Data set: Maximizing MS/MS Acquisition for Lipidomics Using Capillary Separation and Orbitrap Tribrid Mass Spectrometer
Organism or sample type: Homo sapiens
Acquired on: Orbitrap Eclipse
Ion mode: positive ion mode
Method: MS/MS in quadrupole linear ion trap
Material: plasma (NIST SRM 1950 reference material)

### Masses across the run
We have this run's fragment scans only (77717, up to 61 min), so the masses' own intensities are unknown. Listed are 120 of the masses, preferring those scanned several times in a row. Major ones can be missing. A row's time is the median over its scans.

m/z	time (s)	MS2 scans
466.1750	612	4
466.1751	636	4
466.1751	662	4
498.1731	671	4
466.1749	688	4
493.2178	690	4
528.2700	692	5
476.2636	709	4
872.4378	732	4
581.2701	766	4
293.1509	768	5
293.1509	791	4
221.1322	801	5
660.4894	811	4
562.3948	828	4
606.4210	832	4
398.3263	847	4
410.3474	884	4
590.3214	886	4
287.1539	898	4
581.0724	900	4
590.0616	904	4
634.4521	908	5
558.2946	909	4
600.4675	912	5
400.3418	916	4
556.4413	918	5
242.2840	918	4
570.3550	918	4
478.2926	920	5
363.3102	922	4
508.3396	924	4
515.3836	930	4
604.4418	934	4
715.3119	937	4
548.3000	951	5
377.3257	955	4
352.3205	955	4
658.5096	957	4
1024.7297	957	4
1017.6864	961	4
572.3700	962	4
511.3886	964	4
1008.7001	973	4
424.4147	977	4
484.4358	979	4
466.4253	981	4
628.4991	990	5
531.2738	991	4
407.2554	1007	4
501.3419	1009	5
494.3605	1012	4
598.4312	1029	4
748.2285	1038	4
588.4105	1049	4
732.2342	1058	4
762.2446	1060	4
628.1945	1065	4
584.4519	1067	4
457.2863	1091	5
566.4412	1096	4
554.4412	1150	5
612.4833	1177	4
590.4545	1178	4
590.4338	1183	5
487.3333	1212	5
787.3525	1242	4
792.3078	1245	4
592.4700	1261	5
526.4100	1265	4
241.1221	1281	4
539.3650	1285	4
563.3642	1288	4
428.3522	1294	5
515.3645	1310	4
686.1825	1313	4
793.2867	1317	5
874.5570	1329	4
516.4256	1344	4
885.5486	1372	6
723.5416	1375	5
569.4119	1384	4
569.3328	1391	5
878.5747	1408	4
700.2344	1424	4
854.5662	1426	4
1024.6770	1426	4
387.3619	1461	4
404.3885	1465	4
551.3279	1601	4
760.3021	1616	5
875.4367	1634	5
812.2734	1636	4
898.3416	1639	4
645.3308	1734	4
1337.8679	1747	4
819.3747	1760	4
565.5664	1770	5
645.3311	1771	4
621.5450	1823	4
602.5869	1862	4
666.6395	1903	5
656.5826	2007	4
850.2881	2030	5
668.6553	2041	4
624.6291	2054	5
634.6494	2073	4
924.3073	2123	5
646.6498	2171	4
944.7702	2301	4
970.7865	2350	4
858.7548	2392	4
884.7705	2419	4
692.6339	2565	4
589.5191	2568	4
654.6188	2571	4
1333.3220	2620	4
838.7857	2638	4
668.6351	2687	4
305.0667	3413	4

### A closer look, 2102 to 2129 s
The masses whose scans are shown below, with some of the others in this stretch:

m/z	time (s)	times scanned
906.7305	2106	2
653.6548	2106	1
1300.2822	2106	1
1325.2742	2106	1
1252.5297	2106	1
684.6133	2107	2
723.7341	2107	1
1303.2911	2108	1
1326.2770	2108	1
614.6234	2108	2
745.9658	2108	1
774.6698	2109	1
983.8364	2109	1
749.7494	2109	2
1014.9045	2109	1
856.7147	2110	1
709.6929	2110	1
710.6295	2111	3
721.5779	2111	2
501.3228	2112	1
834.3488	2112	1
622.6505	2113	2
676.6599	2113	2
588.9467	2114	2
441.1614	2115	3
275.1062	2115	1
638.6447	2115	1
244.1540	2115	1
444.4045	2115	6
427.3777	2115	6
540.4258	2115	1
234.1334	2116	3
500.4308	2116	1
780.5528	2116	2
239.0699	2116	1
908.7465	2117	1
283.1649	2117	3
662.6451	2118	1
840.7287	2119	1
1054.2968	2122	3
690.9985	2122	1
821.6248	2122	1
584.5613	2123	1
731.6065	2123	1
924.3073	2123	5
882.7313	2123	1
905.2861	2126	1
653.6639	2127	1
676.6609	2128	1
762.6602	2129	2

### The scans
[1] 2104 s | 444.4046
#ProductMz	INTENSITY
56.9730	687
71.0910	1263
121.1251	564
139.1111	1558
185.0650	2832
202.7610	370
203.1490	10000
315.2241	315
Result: Best ion formula, uncertain: C26H54NO4+. Another ion of the same compound would help confirm this. Some main peaks are unassigned, so the spectrum may be mixed.

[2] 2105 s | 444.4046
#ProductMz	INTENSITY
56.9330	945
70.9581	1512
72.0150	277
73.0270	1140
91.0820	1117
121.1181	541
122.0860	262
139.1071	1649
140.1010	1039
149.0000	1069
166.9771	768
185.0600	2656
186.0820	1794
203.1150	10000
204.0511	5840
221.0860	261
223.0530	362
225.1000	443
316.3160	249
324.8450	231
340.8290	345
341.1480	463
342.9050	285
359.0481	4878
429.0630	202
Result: Best ion formula, uncertain: C26H54NO4+. Some main peaks are unassigned, so the spectrum may be mixed.

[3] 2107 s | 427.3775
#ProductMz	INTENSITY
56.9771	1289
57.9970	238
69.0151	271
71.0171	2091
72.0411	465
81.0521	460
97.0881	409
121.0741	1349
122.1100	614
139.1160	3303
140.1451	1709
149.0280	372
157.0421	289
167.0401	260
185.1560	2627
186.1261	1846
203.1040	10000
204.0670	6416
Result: Best ion formula, uncertain: C26H51O4+. A better scan would help confirm this. Some main peaks are unassigned, so the spectrum may be mixed.

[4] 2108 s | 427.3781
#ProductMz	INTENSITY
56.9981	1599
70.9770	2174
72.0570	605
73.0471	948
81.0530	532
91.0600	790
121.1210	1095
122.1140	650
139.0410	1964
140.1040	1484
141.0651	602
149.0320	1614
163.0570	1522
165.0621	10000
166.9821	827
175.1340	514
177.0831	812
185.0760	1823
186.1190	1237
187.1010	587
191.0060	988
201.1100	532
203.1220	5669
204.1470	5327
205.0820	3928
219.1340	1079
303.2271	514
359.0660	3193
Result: Ion formula C26H51O4+; adduct and structure open. A better scan would help confirm this. Some main peaks are unassigned, so the spectrum may be mixed.

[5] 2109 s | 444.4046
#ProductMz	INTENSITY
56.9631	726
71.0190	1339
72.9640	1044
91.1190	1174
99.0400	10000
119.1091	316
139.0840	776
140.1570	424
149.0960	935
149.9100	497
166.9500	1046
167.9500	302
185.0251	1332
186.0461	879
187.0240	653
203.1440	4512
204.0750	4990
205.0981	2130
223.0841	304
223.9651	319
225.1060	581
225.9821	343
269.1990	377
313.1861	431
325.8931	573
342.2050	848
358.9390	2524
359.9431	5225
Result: Best ion formula, uncertain: C26H54NO4+. Some main peaks are unassigned, so the spectrum may be mixed.

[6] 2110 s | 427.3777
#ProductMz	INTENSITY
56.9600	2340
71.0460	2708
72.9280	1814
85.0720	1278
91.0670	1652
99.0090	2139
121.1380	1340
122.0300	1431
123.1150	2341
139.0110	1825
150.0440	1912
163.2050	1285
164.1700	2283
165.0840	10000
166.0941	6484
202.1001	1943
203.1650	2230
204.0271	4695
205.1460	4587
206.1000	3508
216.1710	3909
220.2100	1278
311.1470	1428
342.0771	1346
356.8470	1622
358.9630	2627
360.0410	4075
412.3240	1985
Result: Ion formula C26H51O4+; adduct and structure open. A better scan would help confirm this. Some main peaks are unassigned, so the spectrum may be mixed.

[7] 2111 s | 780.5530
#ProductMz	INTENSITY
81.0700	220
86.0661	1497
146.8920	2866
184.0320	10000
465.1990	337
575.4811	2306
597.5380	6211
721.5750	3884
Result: Ion formula C44H79NO8P+; adduct and structure open. A better scan would help confirm this.

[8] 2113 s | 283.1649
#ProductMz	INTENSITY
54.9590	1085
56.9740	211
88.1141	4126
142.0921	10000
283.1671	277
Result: Best ion formula, uncertain: C14H23N2O4+. A better scan would help confirm this. Some main peaks are unassigned, so the spectrum may be mixed.

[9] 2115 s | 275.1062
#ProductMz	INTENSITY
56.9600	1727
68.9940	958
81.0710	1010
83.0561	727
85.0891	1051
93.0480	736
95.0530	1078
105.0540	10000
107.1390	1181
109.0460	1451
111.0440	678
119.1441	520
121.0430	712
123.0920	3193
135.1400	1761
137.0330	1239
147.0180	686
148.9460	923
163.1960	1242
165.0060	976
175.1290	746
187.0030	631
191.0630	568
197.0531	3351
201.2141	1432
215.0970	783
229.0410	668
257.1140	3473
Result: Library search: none. Formula: undetermined.

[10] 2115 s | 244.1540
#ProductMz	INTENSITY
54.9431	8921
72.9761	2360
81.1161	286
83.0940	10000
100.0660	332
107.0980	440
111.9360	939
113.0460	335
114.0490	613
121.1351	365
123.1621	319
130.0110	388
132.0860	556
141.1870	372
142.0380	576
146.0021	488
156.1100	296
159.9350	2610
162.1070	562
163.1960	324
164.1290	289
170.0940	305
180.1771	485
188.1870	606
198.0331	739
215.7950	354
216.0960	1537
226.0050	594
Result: Best ion formula, uncertain: C12H22NO4+. A better scan would help confirm this. Some main peaks are unassigned, so the spectrum may be mixed.

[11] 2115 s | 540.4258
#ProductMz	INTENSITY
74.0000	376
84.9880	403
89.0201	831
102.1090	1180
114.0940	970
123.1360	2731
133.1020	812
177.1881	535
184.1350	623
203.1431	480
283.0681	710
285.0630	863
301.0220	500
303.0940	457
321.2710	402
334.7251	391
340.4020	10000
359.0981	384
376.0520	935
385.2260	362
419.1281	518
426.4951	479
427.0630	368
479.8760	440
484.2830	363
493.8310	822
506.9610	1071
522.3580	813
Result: Best ion formula, uncertain: C31H58NO6+.

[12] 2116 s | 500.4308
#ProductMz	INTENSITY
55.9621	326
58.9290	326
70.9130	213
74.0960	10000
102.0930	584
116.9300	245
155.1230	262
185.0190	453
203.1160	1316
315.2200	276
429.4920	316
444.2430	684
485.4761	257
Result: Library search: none. Ranked ion formulas (unconfirmed): C29H58NO5+ 0.11.

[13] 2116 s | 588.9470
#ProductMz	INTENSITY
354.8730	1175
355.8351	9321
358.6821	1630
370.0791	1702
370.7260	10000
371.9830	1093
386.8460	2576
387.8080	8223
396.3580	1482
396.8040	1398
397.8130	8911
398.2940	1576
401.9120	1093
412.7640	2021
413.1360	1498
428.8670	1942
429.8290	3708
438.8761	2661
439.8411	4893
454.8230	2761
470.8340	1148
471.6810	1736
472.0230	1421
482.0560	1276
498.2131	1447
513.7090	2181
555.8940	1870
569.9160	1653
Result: Likely inorganic or metal-containing ion.

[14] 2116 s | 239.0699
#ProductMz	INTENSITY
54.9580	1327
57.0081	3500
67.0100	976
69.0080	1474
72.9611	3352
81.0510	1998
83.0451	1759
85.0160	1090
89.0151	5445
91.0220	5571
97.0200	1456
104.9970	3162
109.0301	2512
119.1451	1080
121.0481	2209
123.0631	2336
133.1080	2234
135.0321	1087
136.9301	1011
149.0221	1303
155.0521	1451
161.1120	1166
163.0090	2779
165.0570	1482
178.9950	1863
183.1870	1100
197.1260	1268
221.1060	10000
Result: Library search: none. Formula: undetermined.

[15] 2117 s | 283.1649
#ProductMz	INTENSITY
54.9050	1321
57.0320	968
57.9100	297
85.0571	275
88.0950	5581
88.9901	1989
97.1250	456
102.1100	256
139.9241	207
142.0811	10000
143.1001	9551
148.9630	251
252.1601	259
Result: Best ion formula, uncertain: C14H23N2O4+. A better scan would help confirm this. Some main peaks are unassigned, so the spectrum may be mixed.

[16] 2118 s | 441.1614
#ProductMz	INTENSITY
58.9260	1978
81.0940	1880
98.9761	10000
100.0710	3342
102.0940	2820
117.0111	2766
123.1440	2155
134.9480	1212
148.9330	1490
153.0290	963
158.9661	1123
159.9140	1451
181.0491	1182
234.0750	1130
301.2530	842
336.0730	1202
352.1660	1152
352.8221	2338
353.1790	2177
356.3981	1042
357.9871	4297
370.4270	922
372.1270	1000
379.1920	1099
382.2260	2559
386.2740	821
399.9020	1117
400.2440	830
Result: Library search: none. Formula: undetermined.

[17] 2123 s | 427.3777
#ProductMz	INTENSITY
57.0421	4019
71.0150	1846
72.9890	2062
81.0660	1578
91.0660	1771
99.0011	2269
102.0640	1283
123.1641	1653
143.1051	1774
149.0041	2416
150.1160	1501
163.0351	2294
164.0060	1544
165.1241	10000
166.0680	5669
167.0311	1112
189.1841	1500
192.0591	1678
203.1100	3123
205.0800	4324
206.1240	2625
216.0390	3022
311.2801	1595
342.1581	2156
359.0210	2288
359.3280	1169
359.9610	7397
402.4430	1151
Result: Best ion formula, uncertain: C26H51O4+. A better scan would help confirm this. Some main peaks are unassigned, so the spectrum may be mixed.

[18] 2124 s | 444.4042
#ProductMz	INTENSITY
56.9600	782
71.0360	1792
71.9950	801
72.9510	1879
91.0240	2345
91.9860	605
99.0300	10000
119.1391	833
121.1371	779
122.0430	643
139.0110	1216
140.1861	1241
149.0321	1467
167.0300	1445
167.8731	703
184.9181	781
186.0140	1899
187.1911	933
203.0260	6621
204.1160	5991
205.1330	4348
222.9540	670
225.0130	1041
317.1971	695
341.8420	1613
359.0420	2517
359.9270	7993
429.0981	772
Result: Ion formula C26H54NO4+; adduct and structure open. A better scan would help confirm this. Some main peaks are unassigned, so the spectrum may be mixed.

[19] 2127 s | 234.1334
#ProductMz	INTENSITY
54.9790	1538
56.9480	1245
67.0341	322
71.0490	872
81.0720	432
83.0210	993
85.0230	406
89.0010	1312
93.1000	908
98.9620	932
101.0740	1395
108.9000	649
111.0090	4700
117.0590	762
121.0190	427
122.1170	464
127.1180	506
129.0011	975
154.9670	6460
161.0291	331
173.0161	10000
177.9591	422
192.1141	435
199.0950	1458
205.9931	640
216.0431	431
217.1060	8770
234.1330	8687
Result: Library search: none. Formula: undetermined. Precursor loses NH3 to 217.1060, H2O + NH3 to 199.0950.

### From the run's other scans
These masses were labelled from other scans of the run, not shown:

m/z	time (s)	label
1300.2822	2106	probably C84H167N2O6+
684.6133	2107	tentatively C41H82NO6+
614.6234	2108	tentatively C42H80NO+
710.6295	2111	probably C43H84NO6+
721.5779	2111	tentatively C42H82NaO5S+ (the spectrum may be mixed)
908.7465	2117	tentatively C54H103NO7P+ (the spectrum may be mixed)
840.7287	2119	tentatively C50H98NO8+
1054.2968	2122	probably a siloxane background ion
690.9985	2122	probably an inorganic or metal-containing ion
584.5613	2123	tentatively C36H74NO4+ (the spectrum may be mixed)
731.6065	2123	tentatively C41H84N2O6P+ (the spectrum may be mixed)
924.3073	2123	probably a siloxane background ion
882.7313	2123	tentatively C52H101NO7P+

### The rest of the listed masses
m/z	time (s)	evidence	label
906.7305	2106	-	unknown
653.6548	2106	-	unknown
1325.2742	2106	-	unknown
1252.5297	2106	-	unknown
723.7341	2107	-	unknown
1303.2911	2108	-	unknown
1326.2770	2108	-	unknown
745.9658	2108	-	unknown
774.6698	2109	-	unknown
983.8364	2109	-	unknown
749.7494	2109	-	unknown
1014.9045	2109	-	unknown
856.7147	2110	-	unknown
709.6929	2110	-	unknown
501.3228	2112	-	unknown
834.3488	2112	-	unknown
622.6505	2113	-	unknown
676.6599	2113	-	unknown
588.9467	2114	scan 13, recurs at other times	probably an inorganic or metal-containing ion (perhaps background, or a peak's tail)
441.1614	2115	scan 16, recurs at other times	unknown (perhaps background, or a peak's tail)
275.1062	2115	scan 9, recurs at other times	unknown (perhaps background, or a peak's tail)
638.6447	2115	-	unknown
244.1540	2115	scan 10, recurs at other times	tentatively C12H22NO4+ (the spectrum may be mixed) (perhaps background, or a peak's tail)
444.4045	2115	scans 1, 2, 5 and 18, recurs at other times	tentatively C26H54NO4+ (the spectrum may be mixed) (perhaps background, or a peak's tail)
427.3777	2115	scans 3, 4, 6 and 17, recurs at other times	tentatively C26H51O4+ (the spectrum may be mixed) (perhaps background, or a peak's tail)
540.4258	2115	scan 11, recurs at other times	tentatively C31H58NO6+ (perhaps background, or a peak's tail)
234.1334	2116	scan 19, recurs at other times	unknown (perhaps background, or a peak's tail)
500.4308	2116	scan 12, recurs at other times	unknown (perhaps background, or a peak's tail)
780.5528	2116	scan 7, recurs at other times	probably C44H79NO8P+ (perhaps background, or a peak's tail)
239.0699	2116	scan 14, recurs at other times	unknown (perhaps background, or a peak's tail)
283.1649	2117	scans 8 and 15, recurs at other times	tentatively C14H23N2O4+ (the spectrum may be mixed) (perhaps background, or a peak's tail)
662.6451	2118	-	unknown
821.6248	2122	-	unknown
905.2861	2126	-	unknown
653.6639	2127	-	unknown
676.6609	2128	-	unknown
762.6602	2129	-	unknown